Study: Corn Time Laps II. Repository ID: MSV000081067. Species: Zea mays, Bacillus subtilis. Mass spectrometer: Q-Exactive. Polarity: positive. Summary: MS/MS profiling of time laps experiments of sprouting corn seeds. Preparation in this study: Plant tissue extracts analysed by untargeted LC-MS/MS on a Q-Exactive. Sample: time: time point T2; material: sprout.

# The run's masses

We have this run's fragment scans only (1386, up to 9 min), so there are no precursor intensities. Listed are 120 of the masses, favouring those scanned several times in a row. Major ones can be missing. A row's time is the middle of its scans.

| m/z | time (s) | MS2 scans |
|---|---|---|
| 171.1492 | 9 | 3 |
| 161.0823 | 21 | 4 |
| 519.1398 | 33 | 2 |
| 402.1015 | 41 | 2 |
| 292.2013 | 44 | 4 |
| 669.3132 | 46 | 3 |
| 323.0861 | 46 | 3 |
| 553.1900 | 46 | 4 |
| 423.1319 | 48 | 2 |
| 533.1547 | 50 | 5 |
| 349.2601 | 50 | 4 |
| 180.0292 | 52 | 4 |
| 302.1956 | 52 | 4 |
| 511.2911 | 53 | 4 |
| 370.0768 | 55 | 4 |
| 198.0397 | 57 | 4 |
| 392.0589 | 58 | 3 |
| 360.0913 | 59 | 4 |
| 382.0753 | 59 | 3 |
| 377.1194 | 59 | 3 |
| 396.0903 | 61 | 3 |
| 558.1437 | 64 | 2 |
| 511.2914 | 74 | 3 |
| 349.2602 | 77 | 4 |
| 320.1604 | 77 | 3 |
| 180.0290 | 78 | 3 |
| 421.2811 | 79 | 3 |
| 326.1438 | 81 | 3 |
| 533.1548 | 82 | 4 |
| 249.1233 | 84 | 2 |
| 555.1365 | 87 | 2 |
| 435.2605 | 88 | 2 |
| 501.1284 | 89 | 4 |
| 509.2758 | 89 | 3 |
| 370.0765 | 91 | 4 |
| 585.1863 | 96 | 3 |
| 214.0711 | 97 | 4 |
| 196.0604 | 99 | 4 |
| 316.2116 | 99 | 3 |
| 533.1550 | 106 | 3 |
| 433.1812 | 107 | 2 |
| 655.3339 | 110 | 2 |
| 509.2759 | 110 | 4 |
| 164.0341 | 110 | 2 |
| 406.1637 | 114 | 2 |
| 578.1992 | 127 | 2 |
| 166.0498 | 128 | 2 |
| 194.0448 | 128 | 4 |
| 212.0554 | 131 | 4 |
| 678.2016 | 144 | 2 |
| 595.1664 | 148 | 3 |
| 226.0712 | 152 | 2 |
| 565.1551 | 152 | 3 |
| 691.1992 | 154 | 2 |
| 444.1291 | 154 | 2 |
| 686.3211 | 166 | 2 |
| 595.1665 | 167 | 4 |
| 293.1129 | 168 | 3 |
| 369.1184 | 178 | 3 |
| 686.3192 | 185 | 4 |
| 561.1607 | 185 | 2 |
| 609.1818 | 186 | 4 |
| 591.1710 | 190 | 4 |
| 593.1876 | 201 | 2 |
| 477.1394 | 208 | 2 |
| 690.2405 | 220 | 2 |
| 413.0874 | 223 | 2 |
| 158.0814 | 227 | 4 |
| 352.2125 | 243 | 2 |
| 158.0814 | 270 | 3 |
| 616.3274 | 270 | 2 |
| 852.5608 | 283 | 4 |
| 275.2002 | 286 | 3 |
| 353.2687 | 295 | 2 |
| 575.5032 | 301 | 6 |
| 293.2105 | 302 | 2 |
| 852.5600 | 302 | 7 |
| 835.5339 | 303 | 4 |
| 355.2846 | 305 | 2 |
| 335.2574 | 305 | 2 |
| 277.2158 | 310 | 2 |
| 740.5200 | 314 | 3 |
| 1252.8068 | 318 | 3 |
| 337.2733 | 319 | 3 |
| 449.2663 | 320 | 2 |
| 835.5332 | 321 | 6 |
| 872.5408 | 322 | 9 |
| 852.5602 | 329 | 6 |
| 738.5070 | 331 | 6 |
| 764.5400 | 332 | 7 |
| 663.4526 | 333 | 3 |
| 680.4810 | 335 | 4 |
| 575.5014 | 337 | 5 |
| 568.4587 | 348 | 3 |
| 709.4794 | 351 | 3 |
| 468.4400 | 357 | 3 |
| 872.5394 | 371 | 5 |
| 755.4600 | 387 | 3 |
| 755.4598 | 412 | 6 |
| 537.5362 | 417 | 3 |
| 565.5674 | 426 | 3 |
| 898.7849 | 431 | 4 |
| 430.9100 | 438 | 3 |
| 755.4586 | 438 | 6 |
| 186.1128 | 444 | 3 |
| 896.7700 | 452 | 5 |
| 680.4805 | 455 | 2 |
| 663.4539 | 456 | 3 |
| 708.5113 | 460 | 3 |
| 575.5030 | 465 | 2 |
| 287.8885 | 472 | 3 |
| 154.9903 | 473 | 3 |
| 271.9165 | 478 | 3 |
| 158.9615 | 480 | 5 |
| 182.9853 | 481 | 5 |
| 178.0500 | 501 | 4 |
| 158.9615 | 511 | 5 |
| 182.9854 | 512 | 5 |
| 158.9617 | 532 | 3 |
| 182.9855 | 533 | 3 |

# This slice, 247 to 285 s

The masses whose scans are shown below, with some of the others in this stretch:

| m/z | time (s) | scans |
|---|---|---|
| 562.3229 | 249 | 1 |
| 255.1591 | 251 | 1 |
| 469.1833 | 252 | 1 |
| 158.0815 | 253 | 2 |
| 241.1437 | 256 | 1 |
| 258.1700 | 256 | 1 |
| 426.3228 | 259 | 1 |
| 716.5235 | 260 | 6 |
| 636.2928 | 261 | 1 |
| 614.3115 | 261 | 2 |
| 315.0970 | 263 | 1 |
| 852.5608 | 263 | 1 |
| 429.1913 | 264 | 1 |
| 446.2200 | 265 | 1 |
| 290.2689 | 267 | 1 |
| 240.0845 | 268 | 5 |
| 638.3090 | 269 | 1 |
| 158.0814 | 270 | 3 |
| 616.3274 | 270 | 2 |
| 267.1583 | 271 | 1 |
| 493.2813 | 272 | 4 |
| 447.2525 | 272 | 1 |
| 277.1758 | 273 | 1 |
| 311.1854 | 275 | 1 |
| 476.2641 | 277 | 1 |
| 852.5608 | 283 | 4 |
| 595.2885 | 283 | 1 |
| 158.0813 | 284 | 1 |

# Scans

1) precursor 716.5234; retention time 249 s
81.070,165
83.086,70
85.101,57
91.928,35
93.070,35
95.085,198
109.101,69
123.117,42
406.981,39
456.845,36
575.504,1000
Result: Lipid: PE 34:2 (C39H74NO8P, [M+H]+). Only the total of carbons and double bonds is known.
Assigned peaks: 575.504 C37H67O4+; 123.117 C9H15+; 109.101 C8H13+; 95.085 C7H11+; 85.101 C6H13+; 83.086 C6H11+; 81.070 C6H9+

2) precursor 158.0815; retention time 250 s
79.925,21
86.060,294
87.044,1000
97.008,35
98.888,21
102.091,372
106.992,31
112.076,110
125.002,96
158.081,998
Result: Tentative composition C7H12NO3+.
Assigned peaks: 158.081 C7H12NO3+ (precursor); 112.076 C6H10NO+ (loss of CH2O2); 102.091 C5H12NO+ (loss of C2O2); 87.044 C4H7O2+ (loss of C3H5NO); 86.060 C4H8NO+ (loss of C3H4O2)

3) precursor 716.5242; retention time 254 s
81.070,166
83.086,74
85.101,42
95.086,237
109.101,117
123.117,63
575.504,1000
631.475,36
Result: PE 34:2, C39H74NO8P, [M+H]+; phosphatidylethanolamine by its class-specific fragments. Only the total of carbons and double bonds is known.
Assigned peaks: 575.504 C37H67O4+; 123.117 C9H15+; 109.101 C8H13+; 95.086 C7H11+; 85.101 C6H13+; 83.086 C6H11+; 81.070 C6H9+

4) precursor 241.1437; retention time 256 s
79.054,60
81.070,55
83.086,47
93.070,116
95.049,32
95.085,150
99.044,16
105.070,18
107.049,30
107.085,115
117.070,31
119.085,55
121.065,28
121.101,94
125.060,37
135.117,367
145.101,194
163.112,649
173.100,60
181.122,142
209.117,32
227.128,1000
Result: Ion C13H21O4+, likely [M+H]+ of C13H20O4; structure open.
Assigned peaks: 227.128 C12H19O4+ (loss of CH2); 181.122 C11H17O2+ (loss of C2H4O2); 163.112 C11H15O+ (loss of C2H6O3); 145.101 C11H13+; 135.117 C10H15+; 121.101 C9H13+; 119.085 C9H11+; 107.085 C8H11+; 95.085 C7H11+; 93.070 C7H9+; 83.086 C6H11+; 81.070 C6H9+; 79.054 C6H7+

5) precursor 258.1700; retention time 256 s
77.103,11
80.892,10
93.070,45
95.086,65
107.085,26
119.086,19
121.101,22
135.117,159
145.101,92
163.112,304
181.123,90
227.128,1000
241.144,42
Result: Elutes with scan 4, and the two masses fit one molecule, C13H20O4, as [M+H]+ there and [M+NH4]+ here. That would make the ion C13H24NO4+.
Assigned peaks: 241.144 C13H21O4+ (loss of NH3); 227.128 C12H19O4+ (loss of CH5N); 181.123 C11H17O2+ (loss of C2H7NO2); 163.112 C11H15O+; 145.101 C11H13+; 135.117 C10H15+; 95.086 C7H11+; 93.070 C7H9+

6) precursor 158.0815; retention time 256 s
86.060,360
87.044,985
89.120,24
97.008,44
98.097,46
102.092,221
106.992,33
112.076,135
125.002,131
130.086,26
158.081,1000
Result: Tentative composition C7H12NO3+.
Assigned peaks: 158.081 C7H12NO3+ (precursor); 112.076 C6H10NO+ (loss of CH2O2); 102.092 C5H12NO+ (loss of C2O2); 87.044 C4H7O2+ (loss of C3H5NO); 86.060 C4H8NO+ (loss of C3H4O2)

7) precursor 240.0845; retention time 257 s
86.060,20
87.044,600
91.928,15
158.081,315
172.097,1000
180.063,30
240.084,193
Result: Ion C9H15NNaO5+, likely [M+Na]+ of C9H15NO5; structure open. Likely class: Carboxylic acids and derivatives. This ion alone may not settle the call.
Assigned peaks: 240.084 C9H15NNaO5+ (precursor); 172.097 C8H14NO3+ (loss of CHNaO2); 158.081 C7H12NO3+ (loss of C2H3NaO2); 87.044 C4H7O2+

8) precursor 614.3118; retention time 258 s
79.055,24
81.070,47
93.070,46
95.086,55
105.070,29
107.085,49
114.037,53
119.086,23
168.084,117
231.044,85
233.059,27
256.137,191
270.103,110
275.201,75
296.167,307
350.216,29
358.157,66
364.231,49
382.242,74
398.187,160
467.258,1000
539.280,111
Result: Tentative composition C29H48N3O9S+. This ion alone may not settle the call.
Assigned peaks: 539.280 C27H43N2O7S+ (loss of C2H5NO2); 467.258 C24H39N2O5S+; 398.187 C19H30N2O5S+•; 364.231 C21H34NO2S+; 296.167 C16H26NO2S+; 275.201 C18H27O2+; 270.103 C18H12N3+; 256.137 C13H22NO2S+; 168.084 C9H14NS+; 114.037 C5H8NS+; 107.085 C8H11+; 95.086 C7H11+; 93.070 C7H9+; 81.070 C6H9+

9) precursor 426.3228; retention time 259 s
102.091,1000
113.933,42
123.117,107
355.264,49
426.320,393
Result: Ion C24H44NO5+, likely [M+H]+ of C24H43NO5; structure open.
Assigned peaks: 426.320 C24H44NO5+ (precursor); 355.264 C24H35O2+; 123.117 C9H15+; 102.091 C5H12NO+

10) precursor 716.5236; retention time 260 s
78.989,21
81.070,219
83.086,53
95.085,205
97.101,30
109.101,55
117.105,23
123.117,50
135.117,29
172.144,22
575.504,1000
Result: Lipid: PE 34:2 (C39H74NO8P, [M+H]+).
Assigned peaks: 575.504 C37H67O4+; 123.117 C9H15+; 109.101 C8H13+; 95.085 C7H11+; 83.086 C6H11+; 81.070 C6H9+

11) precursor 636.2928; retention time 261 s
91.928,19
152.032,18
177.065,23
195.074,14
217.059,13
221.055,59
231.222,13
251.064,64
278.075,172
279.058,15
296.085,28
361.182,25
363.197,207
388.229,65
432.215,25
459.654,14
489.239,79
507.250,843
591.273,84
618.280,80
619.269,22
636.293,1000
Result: Ion C29H47N3NaO9S+, likely [M+Na]+ of C29H47N3O9S; structure open. Likely class: Carboxylic acids and derivatives. A better scan would help confirm this.
Assigned peaks: 636.293 C29H47N3NaO9S+ (precursor); 591.273 C28H44N2NaO8S+ (loss of CH3NO); 507.250 C24H40N2NaO6S+; 489.239 C24H38N2NaO5S+; 363.197 C19H32NaO3S+

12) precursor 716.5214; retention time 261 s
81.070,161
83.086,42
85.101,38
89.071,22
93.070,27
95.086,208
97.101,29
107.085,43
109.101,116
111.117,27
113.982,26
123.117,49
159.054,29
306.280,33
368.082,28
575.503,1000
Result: [M+H]+ of PE 34:2, C39H74NO8P (rule-based lipid annotation). Only the total of carbons and double bonds is known.
Assigned peaks: 575.503 C37H67O4+; 123.117 C9H15+; 109.101 C8H13+; 107.085 C8H11+; 95.086 C7H11+; 83.086 C6H11+; 81.070 C6H9+

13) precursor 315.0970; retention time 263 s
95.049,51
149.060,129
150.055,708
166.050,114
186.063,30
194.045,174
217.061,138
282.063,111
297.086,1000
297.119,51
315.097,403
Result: C16H15N2O5+ fits the precursor's mass; [M+H]+ of C16H14N2O5. Structure not assigned.
Assigned peaks: 315.097 C16H15N2O5+ (precursor); 297.086 C16H13N2O4+ (loss of H2O); 282.063 C15H10N2O4+•; 217.061 C11H9N2O3+ (loss of C5H6O2); 194.045 C9H8NO4+; 166.050 C8H8NO3+; 150.055 C8H8NO2+; 149.060 C9H9O2+; 95.049 C6H7O+

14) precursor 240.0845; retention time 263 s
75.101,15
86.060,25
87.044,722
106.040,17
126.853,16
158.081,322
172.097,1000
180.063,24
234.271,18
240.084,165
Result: Ion C9H15NNaO5+, likely [M+Na]+ of C9H15NO5; structure open. Likely class: Carboxylic acids and derivatives. This ion alone may not settle the call.
Assigned peaks: 240.084 C9H15NNaO5+ (precursor); 172.097 C8H14NO3+ (loss of CHNaO2); 158.081 C7H12NO3+ (loss of C2H3NaO2); 87.044 C4H7O2+

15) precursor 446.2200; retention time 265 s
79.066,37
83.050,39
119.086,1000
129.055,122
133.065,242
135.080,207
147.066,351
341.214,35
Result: Formula candidates: C21H36NO7S+, score 0.66. Under C21H36NO7S+: fragment formulas: 147.066 C6H11O4+, 135.080 C9H11O+, 133.065 C9H9O+, 129.055 C6H9O3+, 119.086 C9H11+. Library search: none.

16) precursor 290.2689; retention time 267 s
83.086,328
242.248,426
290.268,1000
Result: Ion formula C16H36NO3+; adduct and structure open. Likely class: Organonitrogen compounds. A better scan would help confirm this.
Assigned peaks: 290.268 C16H36NO3+ (precursor); 242.248 C15H32NO+ (loss of CH4O2); 83.086 C6H11+
Possible structures for C16H36NO3 [M]+ (probability): dodecyl-hydroxy-bis(2-hydroxyethyl)azanium, CCCCCCCCCCCC[N+](O)(CCO)CCO, p=0.45; not listed, p=0.55

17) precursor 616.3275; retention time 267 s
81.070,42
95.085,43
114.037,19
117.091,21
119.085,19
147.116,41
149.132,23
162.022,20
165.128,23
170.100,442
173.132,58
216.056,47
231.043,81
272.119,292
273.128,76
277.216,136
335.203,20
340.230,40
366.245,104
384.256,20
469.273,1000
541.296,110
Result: Tentative composition C29H50N3O9S+. A better scan would help confirm this.
Assigned peaks: 541.296 C27H45N2O7S+ (loss of C2H5NO2); 469.273 C24H41N2O5S+; 366.245 C21H36NO2S+; 277.216 C18H29O2+; 273.128 C20H17O+; 272.119 C18H14N3+; 173.132 C13H17+; 170.100 C9H16NS+; 147.116 C11H15+; 95.085 C7H11+; 81.070 C6H9+

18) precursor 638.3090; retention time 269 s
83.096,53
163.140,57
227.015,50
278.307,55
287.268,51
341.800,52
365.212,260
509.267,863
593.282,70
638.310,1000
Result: Tentative composition C29H49N3NaO9S+. This ion alone may not settle the call.
Assigned peaks: 638.310 C29H49N3NaO9S+ (precursor); 227.015 C4H7N2O9+

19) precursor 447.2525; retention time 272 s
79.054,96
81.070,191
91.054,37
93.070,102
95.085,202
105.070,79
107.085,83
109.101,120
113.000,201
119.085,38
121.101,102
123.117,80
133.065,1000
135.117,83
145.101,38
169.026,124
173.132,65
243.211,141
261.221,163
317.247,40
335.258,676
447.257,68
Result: Tentative composition C22H40O7P+.
Assigned peaks: 335.258 C21H35O3+; 317.247 C21H33O2+; 261.221 C18H29O+; 243.211 C18H27+; 173.132 C13H17+; 169.026 C4H10O5P+; 135.117 C10H15+; 133.065 C9H9O+; 123.117 C9H15+; 121.101 C9H13+; 113.000 CH6O4P+; 109.101 C8H13+; 107.085 C8H11+; 105.070 C8H9+; 95.085 C7H11+; 93.070 C7H9+; 81.070 C6H9+; 79.054 C6H7+
Possible structures for C22H39O7P [M+H]+ (probability): CCC=CCC=CCC=CCCCCCCCC(=O)OCC(O)COP(=O)(O)OC (in silico), p=0.17; not listed, p=0.83

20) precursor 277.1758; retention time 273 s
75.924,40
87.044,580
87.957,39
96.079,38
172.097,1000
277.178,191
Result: Ion C12H25N2O5+, likely [M+H]+ of C12H24N2O5; structure open.
Assigned peaks: 277.178 C12H25N2O5+ (precursor); 172.097 C8H14NO3+; 87.044 C4H7O2+

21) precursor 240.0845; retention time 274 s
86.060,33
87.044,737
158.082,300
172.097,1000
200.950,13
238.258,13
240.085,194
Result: Ion C9H15NNaO5+, likely [M+Na]+ of C9H15NO5; structure open. Likely class: Carboxylic acids and derivatives. This ion alone may not settle the call.
Assigned peaks: 240.085 C9H15NNaO5+ (precursor); 172.097 C8H14NO3+ (loss of CHNaO2); 158.082 C7H12NO3+ (loss of C2H3NaO2); 87.044 C4H7O2+

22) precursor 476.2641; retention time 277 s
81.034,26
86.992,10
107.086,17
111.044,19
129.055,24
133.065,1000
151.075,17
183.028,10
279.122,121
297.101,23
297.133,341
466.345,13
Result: Tentative composition C26H38NO7+.
Assigned peaks: 297.133 C15H21O6+; 279.122 C15H19O5+; 133.065 C9H9O+

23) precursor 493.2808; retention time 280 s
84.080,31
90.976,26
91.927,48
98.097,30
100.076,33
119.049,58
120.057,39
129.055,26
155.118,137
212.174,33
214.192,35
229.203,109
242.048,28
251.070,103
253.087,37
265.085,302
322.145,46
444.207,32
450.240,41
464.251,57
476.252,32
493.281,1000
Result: [M+H]+ of C28H36N4O4; a weak lead is O=C1C2c3cc(ccc3OC2c2ccc(O)cc2)C2CC(O)=NCCCN1CCCCNCCCN2 or something close to it.
Assigned peaks: 493.281 C28H37N4O4+ (precursor); 450.240 C26H32N3O4+ (loss of C2H5N); 265.085 C17H13O3+; 251.070 C16H11O3+; 229.203 C11H25N4O+; 214.192 C11H24N3O+; 155.118 C8H15N2O+; 129.055 C6H9O3+; 120.057 C8H8O+•; 119.049 C8H7O+; 100.076 C5H10NO+; 98.097 C6H12N+; 84.080 C5H10N+
Possible structures for C28H36N4O4 [M+H]+ (probability): O=C1C2c3cc(ccc3OC2c2ccc(O)cc2)C2CC(O)=NCCCN1CCCCNCCCN2, p=0.35; O=C1CC2NCCCNCCCCN(CCCN1)C(=O)C=Cc1ccc(O)c(c1)Oc1ccc2cc1, p=0.12; O=C1CC2NCCCNCCCCN(CCCN1)C(=O)C1c3c(cccc32)OC1c1ccc(O)cc1, p=0.11; O=C1CC2NCCCCNCCCN(CCCN1)C(=O)C1c3cc2ccc3OC1c1ccc(O)cc1, p=0.06; not listed, p=0.36

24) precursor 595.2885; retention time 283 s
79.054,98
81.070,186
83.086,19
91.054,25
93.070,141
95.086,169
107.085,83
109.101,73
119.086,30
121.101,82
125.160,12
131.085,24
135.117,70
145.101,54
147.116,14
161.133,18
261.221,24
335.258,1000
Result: Likely the lipid LPI 18:3 (C27H47O12P, [M+H]+).
Assigned peaks: 335.258 C21H35O3+; 145.101 C11H13+; 135.117 C10H15+; 121.101 C9H13+; 109.101 C8H13+; 107.085 C8H11+; 95.086 C7H11+; 93.070 C7H9+; 81.070 C6H9+; 79.054 C6H7+

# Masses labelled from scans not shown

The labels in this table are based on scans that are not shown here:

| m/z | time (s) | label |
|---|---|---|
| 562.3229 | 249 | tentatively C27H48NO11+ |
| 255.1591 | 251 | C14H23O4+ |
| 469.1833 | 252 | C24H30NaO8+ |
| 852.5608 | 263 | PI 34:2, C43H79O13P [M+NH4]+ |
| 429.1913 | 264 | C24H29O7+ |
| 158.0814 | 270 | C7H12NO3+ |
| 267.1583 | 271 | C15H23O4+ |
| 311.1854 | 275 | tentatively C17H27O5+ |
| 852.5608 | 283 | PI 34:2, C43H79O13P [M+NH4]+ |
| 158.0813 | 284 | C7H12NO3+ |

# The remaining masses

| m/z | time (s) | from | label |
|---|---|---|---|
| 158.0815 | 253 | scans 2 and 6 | tentatively C7H12NO3+ |
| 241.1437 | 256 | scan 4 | probably C13H20O4 [M+H]+ |
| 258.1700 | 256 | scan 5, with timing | probably [M+NH4]+ of the molecule that gives 241.1437 (C13H20O4) |
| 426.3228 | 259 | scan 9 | probably C24H43NO5 [M+H]+ |
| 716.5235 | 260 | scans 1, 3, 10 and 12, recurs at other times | PE 34:2, C39H74NO8P [M+H]+ (perhaps background, or a peak's tail) |
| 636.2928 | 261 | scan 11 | probably C29H47N3O9S [M+Na]+ |
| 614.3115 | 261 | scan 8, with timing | probably [M+H]+ of the molecule that gives 636.2928 (C29H47N3O9S) |
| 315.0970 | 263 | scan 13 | probably C16H14N2O5 [M+H]+ |
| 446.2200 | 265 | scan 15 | unknown |
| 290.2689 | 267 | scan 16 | probably C16H36NO3+ |
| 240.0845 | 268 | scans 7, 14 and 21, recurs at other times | probably C9H15NO5 [M+Na]+ (perhaps background, or a peak's tail) |
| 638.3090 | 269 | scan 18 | tentatively C29H49N3NaO9S+ |
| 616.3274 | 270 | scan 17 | tentatively C29H50N3O9S+ |
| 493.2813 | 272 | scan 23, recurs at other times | tentatively O=C1C2c3cc(ccc3OC2c2ccc(O)cc2)C2CC(O)=NCCCN1CCCCNCCCN2 or an isomer, C28H36N4O4 [M+H]+ (perhaps background, or a peak's tail) |
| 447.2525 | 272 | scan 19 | tentatively C22H40O7P+ |
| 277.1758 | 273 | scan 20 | probably C12H24N2O5 [M+H]+ |
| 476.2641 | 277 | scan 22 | tentatively C26H38NO7+ |
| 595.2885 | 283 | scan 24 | likely LPI 18:3, C27H47O12P [M+H]+ |

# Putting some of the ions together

- At 256 s, 2 masses probably come from one molecule, C13H20O4: 241.1437 [M+H]+ and 258.1700 [M+NH4]+.
- At 261 s, 2 masses probably come from one molecule, C29H47N3O9S: 636.2928 [M+Na]+ and 614.3115 [M+H]+.